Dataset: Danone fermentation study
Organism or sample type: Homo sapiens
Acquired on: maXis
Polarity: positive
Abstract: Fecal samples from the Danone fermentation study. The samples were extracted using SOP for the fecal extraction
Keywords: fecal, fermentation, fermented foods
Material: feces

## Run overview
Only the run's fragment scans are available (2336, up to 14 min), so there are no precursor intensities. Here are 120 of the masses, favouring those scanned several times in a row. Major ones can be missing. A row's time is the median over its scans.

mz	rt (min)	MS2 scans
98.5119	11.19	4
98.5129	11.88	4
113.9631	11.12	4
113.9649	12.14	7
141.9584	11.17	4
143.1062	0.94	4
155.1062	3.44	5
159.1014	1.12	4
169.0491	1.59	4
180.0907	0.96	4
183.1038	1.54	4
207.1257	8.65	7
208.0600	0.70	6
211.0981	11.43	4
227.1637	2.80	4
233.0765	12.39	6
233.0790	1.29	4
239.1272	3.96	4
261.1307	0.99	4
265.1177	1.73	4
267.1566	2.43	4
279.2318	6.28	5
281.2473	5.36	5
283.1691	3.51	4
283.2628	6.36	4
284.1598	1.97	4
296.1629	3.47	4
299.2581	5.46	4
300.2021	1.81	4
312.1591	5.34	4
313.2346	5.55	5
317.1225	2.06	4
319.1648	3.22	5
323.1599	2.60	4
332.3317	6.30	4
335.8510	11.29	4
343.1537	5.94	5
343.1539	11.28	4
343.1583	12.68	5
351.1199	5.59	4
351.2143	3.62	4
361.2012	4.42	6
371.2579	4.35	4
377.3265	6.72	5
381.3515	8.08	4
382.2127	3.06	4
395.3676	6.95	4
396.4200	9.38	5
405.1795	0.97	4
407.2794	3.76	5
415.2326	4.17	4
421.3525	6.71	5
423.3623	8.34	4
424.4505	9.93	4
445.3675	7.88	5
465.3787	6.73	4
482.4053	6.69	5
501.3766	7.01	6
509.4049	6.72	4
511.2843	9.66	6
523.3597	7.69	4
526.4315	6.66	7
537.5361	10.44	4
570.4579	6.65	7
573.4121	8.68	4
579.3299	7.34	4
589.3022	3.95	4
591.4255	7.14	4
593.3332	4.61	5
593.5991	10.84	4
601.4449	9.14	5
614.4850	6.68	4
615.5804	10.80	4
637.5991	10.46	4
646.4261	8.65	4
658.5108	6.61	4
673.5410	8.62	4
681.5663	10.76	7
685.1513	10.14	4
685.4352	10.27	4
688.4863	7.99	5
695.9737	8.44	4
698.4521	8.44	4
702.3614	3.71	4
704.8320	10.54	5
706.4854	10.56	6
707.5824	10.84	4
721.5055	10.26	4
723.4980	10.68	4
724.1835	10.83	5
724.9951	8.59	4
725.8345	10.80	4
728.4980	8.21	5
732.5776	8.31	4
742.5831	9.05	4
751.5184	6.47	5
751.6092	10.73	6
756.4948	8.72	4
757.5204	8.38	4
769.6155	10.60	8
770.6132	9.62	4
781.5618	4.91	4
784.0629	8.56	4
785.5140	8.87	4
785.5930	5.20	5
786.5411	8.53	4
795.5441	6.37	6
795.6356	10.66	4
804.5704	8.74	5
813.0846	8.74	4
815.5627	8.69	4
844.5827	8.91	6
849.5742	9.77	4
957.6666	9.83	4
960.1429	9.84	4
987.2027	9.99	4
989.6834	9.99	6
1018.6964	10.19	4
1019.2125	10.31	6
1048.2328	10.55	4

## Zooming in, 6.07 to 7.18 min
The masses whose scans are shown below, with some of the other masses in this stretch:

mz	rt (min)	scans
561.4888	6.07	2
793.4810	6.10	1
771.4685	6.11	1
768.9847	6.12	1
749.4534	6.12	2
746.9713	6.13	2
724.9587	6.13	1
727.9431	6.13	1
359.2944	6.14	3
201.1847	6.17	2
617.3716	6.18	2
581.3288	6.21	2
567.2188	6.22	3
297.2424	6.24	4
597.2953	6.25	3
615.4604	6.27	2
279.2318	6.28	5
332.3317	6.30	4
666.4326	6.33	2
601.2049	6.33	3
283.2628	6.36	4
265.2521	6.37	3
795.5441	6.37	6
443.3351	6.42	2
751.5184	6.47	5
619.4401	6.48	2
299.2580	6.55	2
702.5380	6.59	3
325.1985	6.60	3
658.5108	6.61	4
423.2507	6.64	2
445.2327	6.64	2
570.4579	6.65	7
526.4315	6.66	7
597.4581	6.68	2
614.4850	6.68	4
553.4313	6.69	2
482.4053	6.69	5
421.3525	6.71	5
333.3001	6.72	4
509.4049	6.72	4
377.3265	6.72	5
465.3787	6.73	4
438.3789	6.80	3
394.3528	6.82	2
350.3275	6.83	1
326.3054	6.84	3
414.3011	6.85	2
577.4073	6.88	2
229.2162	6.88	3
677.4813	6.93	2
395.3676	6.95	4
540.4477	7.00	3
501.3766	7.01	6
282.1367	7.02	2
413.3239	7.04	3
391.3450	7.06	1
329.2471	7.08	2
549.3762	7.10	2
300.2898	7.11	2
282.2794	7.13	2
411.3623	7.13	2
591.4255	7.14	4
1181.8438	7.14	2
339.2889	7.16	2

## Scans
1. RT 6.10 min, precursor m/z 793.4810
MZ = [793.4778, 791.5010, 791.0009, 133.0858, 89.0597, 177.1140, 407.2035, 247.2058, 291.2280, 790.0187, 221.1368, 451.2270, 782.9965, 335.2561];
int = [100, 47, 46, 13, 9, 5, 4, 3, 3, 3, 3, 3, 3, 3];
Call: Fragments with one fitting formula: 133.0858 C6H13O3+, 89.0597 C4H9O2+. Possible markers: 133.0858 (polyethylene glycol unit), 89.0597 (polyethylene glycol unit). Formula: undetermined. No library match.

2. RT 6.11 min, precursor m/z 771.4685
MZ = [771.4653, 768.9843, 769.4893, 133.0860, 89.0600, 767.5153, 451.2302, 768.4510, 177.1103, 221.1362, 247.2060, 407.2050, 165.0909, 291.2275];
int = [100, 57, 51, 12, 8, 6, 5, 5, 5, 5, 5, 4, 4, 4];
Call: Fragments with one fitting formula: 165.0909 C10H13O2+, 133.0860 C6H13O3+, 89.0600 C4H9O2+. Possible markers: 133.0860 (polyethylene glycol unit). Formula: undetermined. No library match.

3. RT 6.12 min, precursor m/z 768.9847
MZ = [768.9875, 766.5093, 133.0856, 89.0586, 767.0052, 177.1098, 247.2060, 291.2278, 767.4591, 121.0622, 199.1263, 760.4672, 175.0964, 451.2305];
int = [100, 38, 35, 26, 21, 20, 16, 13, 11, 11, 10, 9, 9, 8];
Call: Fragments with one fitting formula: 133.0856 C6H13O3+. Possible markers: 133.0856 (polyethylene glycol unit). Formula: undetermined. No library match.

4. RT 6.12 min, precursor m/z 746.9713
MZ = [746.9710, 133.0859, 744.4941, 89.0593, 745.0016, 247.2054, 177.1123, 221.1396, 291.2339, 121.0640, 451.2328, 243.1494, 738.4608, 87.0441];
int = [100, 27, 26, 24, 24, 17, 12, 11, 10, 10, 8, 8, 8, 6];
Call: Fragments with one fitting formula: 133.0859 C6H13O3+, 89.0593 C4H9O2+, 87.0441 C4H7O2+. Possible markers: 133.0859 (polyethylene glycol unit), 89.0593 (polyethylene glycol unit). Formula: undetermined. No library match.

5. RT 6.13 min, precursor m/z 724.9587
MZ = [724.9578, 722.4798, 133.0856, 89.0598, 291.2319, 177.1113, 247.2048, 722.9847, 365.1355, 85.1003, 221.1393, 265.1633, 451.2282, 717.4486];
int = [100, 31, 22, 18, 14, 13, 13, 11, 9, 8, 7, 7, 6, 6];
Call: Fragments with one fitting formula: 133.0856 C6H13O3+, 89.0598 C4H9O2+, 85.1003 C6H13+. Possible markers: 133.0856 (polyethylene glycol unit), 89.0598 (polyethylene glycol unit). Formula: undetermined. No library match.

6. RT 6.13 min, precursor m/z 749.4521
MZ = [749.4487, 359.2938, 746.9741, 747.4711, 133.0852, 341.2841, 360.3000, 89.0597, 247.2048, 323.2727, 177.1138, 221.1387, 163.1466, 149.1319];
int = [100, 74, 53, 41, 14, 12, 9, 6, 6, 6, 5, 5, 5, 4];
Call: Fragments with one fitting formula: 149.1319 C11H17+, 89.0597 C4H9O2+. Formula: undetermined. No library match.

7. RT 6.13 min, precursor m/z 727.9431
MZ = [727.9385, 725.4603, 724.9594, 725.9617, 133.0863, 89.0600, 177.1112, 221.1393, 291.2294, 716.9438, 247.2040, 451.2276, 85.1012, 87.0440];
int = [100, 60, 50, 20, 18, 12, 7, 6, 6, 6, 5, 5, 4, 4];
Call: Fragments with one fitting formula: 89.0600 C4H9O2+, 87.0440 C4H7O2+, 85.1012 C6H13+. Possible markers: 89.0600 (polyethylene glycol unit). Formula: undetermined. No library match.

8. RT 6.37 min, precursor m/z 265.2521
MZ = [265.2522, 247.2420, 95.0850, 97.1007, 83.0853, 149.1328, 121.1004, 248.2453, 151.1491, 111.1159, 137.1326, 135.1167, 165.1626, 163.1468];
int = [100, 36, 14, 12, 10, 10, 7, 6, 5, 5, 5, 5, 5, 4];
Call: The ion is C18H33O+. Likely class: Fatty Acyls.
Fragment ions:
  m/z 83.0853 C6H11+ (C12H22O lost)
  m/z 95.0850 C7H11+ (C11H22O lost)
  m/z 97.1007 C7H13+ (C11H20O lost)
  m/z 111.1159 C8H15+ (C10H18O lost)
  m/z 121.1004 C9H13+ (C9H20O lost)
  m/z 135.1167 C10H15+ (C8H18O lost)
  m/z 137.1326 C10H17+ (C8H16O lost)
  m/z 149.1328 C11H17+ (C7H16O lost)
  m/z 163.1468 C12H19+ (C6H14O lost)
  m/z 165.1626 C12H21+ (C6H12O lost)
  m/z 247.2420 C18H31+ (H2O lost)
  m/z 265.2522 precursor

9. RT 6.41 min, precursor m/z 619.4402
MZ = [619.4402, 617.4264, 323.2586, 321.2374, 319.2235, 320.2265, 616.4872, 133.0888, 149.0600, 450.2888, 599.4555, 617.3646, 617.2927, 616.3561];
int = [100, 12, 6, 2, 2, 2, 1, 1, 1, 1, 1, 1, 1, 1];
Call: Ion formula probably C31H64NaO10+. Another ion of the same compound would help confirm this.

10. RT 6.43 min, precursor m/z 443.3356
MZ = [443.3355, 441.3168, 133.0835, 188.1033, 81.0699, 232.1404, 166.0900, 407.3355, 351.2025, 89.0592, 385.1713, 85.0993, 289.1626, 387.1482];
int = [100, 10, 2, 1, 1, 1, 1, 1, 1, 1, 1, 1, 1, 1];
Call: Fragments with one fitting formula: 89.0592 C4H9O2+, 81.0699 C6H9+. Formula: undetermined. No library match.

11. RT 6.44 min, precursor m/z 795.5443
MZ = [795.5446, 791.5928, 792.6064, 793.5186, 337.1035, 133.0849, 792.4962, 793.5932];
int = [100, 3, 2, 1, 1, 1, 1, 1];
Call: Ion formula probably C39H80NaO14+. Another ion of the same compound would help confirm this.

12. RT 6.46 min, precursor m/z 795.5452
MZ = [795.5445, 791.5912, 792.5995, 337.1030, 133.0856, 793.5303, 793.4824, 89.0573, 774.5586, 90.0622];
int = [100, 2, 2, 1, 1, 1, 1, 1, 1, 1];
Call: Ion formula probably C39H80NaO14+. Another ion of the same compound would help confirm this.

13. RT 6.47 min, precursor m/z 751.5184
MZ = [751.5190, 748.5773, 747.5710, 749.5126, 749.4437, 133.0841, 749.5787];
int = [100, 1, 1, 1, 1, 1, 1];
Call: Ion formula probably C37H76NaO13+. Another ion of the same compound would help confirm this.

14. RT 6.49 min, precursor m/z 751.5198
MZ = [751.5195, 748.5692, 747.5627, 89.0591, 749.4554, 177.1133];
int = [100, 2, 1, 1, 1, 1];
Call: Ion formula probably C37H76NaO13+. Another ion of the same compound would help confirm this.

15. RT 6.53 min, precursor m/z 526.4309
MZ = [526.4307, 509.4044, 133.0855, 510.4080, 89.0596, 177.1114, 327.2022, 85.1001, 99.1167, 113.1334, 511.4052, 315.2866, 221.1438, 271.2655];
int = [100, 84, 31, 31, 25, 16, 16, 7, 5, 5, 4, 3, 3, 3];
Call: Ion formula probably C27H60NO8+. Another ion of the same compound would help confirm this.
Fragment ions:
  m/z 85.1001 C6H13+
  m/z 99.1167 C7H15+
  m/z 509.4044 C27H57O8+ (NH3 lost)
  m/z 526.4307 precursor

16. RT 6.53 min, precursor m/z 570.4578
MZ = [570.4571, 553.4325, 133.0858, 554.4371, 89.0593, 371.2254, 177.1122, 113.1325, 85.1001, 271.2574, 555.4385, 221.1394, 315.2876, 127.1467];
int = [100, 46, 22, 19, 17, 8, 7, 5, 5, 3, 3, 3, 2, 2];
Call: Ion formula probably C29H64NO9+. This spectrum alone may not be enough to confirm it.

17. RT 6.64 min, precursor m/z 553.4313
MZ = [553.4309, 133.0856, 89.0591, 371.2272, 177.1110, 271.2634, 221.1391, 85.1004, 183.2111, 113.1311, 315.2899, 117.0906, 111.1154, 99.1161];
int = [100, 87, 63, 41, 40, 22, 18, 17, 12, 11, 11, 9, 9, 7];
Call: Ion C29H61O9+, likely [M+H]+ of C29H60O9; structure open.
Fragment ions:
  m/z 85.1004 C6H13+
  m/z 89.0591 C4H9O2+
  m/z 99.1161 C7H15+
  m/z 117.0906 C6H13O2+
  m/z 133.0856 C6H13O3+
  m/z 177.1110 C8H17O4+
  m/z 183.2111 C13H27+
  m/z 271.2634 C17H35O2+
  m/z 371.2272 C16H35O9+ (C13H26 lost)
  m/z 553.4309 precursor
Chance of each structure for C29H60O9 [M+H]+:
  CCCCCCCCCCCCCOCCOCCOCCOCCOCCOCCOCCOCCO, p=36%
  CC(C)CCCCCCCCCCOCCOCCOCCOCCOCCOCCOCCOCCO, p=5%
  not listed, p=59%

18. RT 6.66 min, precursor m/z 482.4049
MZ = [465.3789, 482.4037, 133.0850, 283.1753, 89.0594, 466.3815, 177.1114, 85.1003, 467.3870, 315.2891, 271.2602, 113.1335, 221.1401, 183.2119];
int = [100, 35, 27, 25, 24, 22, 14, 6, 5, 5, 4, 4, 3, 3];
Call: Ion C25H56NO7+, likely [M+NH4]+ of C25H52O7; structure open. Likely class: Organooxygen compounds.
Fragment ions:
  m/z 85.1003 C6H13+
  m/z 283.1753 C12H27O7+ (C13H29N lost)
  m/z 465.3789 C25H53O7+ (NH3 lost)
  m/z 482.4037 precursor
Chance of each structure for C25H52O7 [M+NH4]+:
  CCCCCCCCCCCCCOCCOCCOCCOCCOCCOCCO, p=33%
  CC(C)CCCCCCCCCCOCCOCCOCCOCCOCCOCCO, p=15%
  not listed, p=52%

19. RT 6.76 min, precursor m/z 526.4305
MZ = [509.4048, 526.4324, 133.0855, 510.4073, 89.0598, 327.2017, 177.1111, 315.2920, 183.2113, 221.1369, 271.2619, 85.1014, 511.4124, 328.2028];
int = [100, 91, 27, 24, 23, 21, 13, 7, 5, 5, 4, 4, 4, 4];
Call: Ion C27H60NO8+, likely [M+NH4]+ of C27H56O8; structure open. Likely class: Organooxygen compounds.
Fragment ions:
  m/z 85.1014 C6H13+
  m/z 271.2619 C17H35O2+
  m/z 327.2017 C14H31O8+ (C13H29N lost)
  m/z 509.4048 C27H57O8+ (NH3 lost)
  m/z 526.4324 precursor
Chance of each structure for C27H56O8 [M+NH4]+:
  CCCCCCCCCCCCCOCCOCCOCCOCCOCCOCCOCCO, p=23%
  CC(C)CCCCCCCCCCOCCOCCOCCOCCOCCOCCOCCO, p=16%
  not listed, p=61%

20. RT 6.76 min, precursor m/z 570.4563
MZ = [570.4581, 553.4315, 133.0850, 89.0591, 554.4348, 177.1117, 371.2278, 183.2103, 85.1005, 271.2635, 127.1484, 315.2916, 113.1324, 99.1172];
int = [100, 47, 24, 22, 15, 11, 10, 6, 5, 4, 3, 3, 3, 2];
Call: Appears at about the same time as scan 17, and the two masses fit one molecule, C29H60O9, as [M+H]+ there and [M+NH4]+ here. That would make the ion C29H64NO9+.
Fragment ions:
  m/z 85.1005 C6H13+
  m/z 89.0591 C4H9O2+
  m/z 99.1172 C7H15+
  m/z 113.1324 C8H17+
  m/z 127.1484 C9H19+
  m/z 133.0850 C6H13O3+
  m/z 177.1117 C8H17O4+
  m/z 183.2103 C13H27+
  m/z 271.2635 C17H35O2+
  m/z 371.2278 C16H35O9+ (C13H29N lost)
  m/z 553.4315 C29H61O9+ (NH3 lost)
  m/z 570.4581 precursor
Chance of each structure for C29H60O9 [M+NH4]+:
  CCCCCCCCCCCCCOCCOCCOCCOCCOCCOCCOCCOCCO, p=33%
  CC(C)CCCCCCCCCCOCCOCCOCCOCCOCCOCCOCCOCCO, p=7%
  not listed, p=60%

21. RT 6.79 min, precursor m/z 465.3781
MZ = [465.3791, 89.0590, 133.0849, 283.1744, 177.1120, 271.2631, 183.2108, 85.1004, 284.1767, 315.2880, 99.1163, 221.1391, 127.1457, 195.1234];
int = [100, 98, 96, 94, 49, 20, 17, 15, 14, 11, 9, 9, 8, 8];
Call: Elutes with scan 18, and the two masses fit one molecule, C25H52O7, as [M+NH4]+ there and [M+H]+ here. That would make the ion C25H53O7+.
Fragment ions:
  m/z 85.1004 C6H13+
  m/z 99.1163 C7H15+
  m/z 183.2108 C13H27+
  m/z 271.2631 C17H35O2+ (C8H18O5 lost)
  m/z 283.1744 C12H27O7+ (C13H26 lost)
  m/z 315.2880 C19H39O3+ (C6H14O4 lost)
  m/z 465.3791 precursor
Chance of each structure for C25H52O7 [M+H]+:
  CCCCCCCCCCCCCOCCOCCOCCOCCOCCOCCO, p=34%
  CC(C)CCCCCCCCCCOCCOCCOCCOCCOCCOCCO, p=13%
  not listed, p=53%

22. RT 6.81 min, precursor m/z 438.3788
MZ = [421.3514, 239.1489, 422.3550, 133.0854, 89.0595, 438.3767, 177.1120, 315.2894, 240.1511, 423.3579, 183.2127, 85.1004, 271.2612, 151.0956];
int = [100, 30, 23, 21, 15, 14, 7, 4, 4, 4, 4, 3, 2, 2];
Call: Ion C23H52NO6+, likely [M+NH4]+ of C23H48O6; structure open. Likely class: Organooxygen compounds.
Fragment ions:
  m/z 239.1489 C10H23O6+ (C13H29N lost)
  m/z 421.3514 C23H49O6+ (NH3 lost)
  m/z 438.3767 precursor
Chance of each structure for C23H48O6 [M+NH4]+:
  2-[2-[2-[2-(2-tridecoxyethoxy)ethoxy]ethoxy]ethoxy]ethanol, CCCCCCCCCCCCCOCCOCCOCCOCCOCCO, p=37%
  CCCCCCCCCCC(C)COCCOCCOCCOCCOCCO (in silico), p=3%
  not listed, p=60%

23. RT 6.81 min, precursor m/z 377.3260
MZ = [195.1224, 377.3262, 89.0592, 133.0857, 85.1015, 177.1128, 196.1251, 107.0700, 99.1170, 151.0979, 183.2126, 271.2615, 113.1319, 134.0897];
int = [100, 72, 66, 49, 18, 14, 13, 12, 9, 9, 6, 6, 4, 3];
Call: The ion is C21H45O5+. Likely class: Organooxygen compounds.
Fragment ions:
  m/z 85.1015 C6H13+
  m/z 99.1170 C7H15+
  m/z 107.0700 C4H11O3+
  m/z 113.1319 C8H17+
  m/z 195.1224 C8H19O5+ (C13H26 lost)
  m/z 271.2615 C17H35O2+ (C4H10O3 lost)
  m/z 377.3262 precursor

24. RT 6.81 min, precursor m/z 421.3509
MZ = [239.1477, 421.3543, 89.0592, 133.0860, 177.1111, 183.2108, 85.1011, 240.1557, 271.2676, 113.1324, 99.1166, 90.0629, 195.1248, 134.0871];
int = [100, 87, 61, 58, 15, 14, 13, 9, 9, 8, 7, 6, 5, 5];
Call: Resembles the [M+H]+ spectrum of Laureth-5 (CCCCCCCCCCCCOCCOCCOCCOCCOCCO, m/z 407.3367); the precursor differs by +CH2. Formula C23H48O6, [M+H]+. Most simply one more CH2 (methylated form or homolog), position undetermined. The formula is firmer than the structure.
Fragment ions:
  m/z 85.1011 C6H13+
  m/z 99.1166 C7H15+
  m/z 113.1324 C8H17+
  m/z 183.2108 C13H27+
  m/z 239.1477 C10H23O6+ (C13H26 lost)
  m/z 421.3543 precursor

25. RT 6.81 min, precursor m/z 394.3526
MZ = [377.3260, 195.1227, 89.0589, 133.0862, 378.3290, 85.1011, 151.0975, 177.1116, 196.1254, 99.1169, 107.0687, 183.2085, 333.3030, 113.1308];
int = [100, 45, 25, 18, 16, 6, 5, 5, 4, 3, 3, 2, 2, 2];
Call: Ion C21H48NO5+, likely [M+NH4]+ of C21H44O5; structure open. Likely class: Organooxygen compounds.
Fragment ions:
  m/z 85.1011 C6H13+
  m/z 195.1227 C8H19O5+ (C13H29N lost)
  m/z 377.3260 C21H45O5+ (NH3 lost)
Chance of each structure for C21H44O5 [M+NH4]+:
  2-[2-[2-(2-tridecoxyethoxy)ethoxy]ethoxy]ethanol, CCCCCCCCCCCCCOCCOCCOCCOCCO, p=26%
  2-[2-[2-[2-(11-methyldodecoxy)ethoxy]ethoxy]ethoxy]ethanol, CC(C)CCCCCCCCCCOCCOCCOCCOCCO, p=3%
  not listed, p=71%

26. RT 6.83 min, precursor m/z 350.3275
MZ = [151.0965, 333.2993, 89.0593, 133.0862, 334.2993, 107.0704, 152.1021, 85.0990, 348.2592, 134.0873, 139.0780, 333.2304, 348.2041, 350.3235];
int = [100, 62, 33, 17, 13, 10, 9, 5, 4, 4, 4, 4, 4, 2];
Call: Ion C19H44NO4+, likely [M+NH4]+ of C19H40O4; structure open. Likely class: Organooxygen compounds.
Fragment ions:
  m/z 107.0704 C4H11O3+
  m/z 151.0965 C6H15O4+ (C13H29N lost)
  m/z 333.2993 C19H41O4+ (NH3 lost)
  m/z 350.3235 precursor
Chance of each structure for C19H40O4 [M+NH4]+:
  2-[2-(2-tridecoxyethoxy)ethoxy]ethanol, CCCCCCCCCCCCCOCCOCCOCCO, p=50%
  not listed, p=50%

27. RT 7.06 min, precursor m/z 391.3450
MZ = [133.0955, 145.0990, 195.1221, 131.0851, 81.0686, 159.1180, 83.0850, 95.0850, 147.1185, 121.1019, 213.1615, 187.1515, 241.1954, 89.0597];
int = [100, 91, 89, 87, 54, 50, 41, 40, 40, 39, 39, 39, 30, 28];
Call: Fragments with one fitting formula: 131.0851 C10H11+, 95.0850 C7H11+, 89.0597 C4H9O2+, 83.0850 C6H11+. Possible markers: 89.0597 (polyethylene glycol unit). Formula: undetermined. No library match.

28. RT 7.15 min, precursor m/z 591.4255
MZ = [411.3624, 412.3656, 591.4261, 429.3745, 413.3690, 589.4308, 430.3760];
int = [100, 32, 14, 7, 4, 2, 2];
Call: Ion C35H59O7+, likely [M+H]+ of C35H58O7; structure open.
Fragment ions:
  m/z 411.3624 C29H47O+ (C6H12O6 lost)
  m/z 591.4261 precursor
Chance of each structure for C35H58O7 [M+H]+:
  CCC(CCC(C)C1CCC2C3C(=O)C=C4CC(OC5OC(CO)C(O)C(O)C5O)CCC4(C)C3CCC12C)C(C)C, p=47%
  not listed, p=53%

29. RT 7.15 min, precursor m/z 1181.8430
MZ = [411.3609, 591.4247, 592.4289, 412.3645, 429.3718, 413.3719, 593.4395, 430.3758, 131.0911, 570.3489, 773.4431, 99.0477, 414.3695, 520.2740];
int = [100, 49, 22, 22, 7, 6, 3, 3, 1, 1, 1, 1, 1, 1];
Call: Appears at about the same time as scan 28, and the two masses fit one molecule, C35H58O7, as [M+H]+ there and [2M+H]+ here. So this ion is probably C70H117O14+.
Fragment ions:
  m/z 411.3609 C29H47O+
  m/z 429.3718 C29H49O2+

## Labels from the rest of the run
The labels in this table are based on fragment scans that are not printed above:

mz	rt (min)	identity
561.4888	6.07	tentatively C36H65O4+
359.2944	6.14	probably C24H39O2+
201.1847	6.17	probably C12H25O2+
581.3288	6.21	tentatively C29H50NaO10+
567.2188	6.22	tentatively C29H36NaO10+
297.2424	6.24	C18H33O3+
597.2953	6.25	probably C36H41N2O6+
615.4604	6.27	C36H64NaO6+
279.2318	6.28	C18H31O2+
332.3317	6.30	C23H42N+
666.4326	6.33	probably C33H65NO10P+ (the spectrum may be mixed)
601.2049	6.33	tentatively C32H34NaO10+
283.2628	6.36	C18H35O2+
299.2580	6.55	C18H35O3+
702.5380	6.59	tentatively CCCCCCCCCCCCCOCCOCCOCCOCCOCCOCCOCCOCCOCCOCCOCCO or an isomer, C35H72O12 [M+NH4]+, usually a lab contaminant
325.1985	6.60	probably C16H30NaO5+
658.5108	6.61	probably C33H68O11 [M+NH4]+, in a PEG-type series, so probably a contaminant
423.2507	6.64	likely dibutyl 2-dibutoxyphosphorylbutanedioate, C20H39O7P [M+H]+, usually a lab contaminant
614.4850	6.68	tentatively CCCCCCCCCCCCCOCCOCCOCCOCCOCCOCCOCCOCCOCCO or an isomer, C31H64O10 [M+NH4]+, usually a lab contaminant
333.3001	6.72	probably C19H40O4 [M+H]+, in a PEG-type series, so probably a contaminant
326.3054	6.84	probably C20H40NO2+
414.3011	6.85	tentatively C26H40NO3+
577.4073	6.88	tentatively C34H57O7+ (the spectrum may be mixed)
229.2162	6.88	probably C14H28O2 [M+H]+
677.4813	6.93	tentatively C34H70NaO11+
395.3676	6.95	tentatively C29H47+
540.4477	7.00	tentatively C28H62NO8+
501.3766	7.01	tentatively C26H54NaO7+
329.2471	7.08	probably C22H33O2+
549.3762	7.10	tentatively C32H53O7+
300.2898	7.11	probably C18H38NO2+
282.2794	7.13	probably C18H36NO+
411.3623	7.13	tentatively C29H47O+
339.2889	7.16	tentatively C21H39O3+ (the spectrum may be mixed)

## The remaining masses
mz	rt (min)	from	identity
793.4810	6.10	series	probably a PEG-type polymer or detergent, one of a series with steps of C2H4O
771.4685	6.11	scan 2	unassigned
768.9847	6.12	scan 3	unassigned
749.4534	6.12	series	probably a PEG-type polymer or detergent, one of a series with steps of C2H4O
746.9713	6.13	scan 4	unassigned
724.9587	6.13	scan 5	unassigned
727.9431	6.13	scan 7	unassigned
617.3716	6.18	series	probably a PEG-type polymer or detergent, one of a series with steps of C2H4O
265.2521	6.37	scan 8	C18H33O+
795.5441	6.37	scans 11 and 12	tentatively C39H80NaO14+
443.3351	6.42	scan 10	unassigned
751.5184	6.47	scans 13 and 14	tentatively C37H76NaO13+
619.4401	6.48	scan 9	tentatively C31H64NaO10+
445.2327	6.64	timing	probably [M+Na]+ of the molecule that gives 423.2507 (likely dibutyl 2-dibutoxyphosphorylbutanedioate), usually a lab contaminant
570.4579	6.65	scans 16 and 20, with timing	probably [M+NH4]+ of the molecule that gives 553.4313 (C29H60O9), in a PEG-type series, so probably a contaminant
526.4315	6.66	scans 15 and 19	probably C27H56O8 [M+NH4]+, in a PEG-type series, so probably a contaminant
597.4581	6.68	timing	probably [M+H]+ of the molecule that gives 614.4850 (tentatively CCCCCCCCCCCCCOCCOCCOCCOCCOCCOCCOCCOCCOCCO or an isomer), usually a lab contaminant
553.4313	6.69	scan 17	probably C29H60O9 [M+H]+, in a PEG-type series, so probably a contaminant
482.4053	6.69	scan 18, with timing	probably [M+NH4]+ of the molecule that gives 465.3787 (C25H52O7), in a PEG-type series, so probably a contaminant
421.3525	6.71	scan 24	probably C23H48O6 [M+H]+, in a PEG-type series, so probably a contaminant
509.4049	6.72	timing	probably [M+H]+ of the molecule that gives 526.4315 (C27H56O8), in a PEG-type series, so probably a contaminant
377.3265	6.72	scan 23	C21H45O5+, in a PEG-type series, so probably a contaminant
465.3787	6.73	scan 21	probably C25H52O7 [M+H]+, in a PEG-type series, so probably a contaminant
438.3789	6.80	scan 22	probably C23H48O6 [M+NH4]+, in a PEG-type series, so probably a contaminant
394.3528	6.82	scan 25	probably C21H44O5 [M+NH4]+, in a PEG-type series, so probably a contaminant
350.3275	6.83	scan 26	probably C19H40O4 [M+NH4]+, in a PEG-type series, so probably a contaminant
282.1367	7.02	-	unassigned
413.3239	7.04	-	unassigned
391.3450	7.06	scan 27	unassigned
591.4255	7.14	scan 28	probably C35H58O7 [M+H]+
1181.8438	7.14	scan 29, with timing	probably [2M+H]+ of the molecule that gives 591.4255 (C35H58O7)

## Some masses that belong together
- At 6.64 min, 2 masses probably come from one molecule, likely dibutyl 2-dibutoxyphosphorylbutanedioate (C20H39O7P), usually a lab contaminant: 423.2507 [M+H]+ and 445.2327 [M+Na]+.
- At 6.66 min, 2 masses probably come from one molecule, C27H56O8, in a PEG-type series, so probably a contaminant: 526.4315 [M+NH4]+ and 509.4049 [M+H]+.
- At 6.68 min, 2 masses probably come from one molecule, tentatively CCCCCCCCCCCCCOCCOCCOCCOCCOCCOCCOCCOCCOCCO or an isomer (C31H64O10), usually a lab contaminant: 614.4850 [M+NH4]+ and 597.4581 [M+H]+.
- At 6.69 min, 2 masses probably come from one molecule, C29H60O9, in a PEG-type series, so probably a contaminant: 553.4313 [M+H]+ and 570.4579 [M+NH4]+.
- At 6.73 min, 2 masses probably come from one molecule, C25H52O7, in a PEG-type series, so probably a contaminant: 465.3787 [M+H]+ and 482.4053 [M+NH4]+.
- At 7.14 min, 2 masses probably come from one molecule, C35H58O7: 591.4255 [M+H]+ and 1181.8438 [2M+H]+.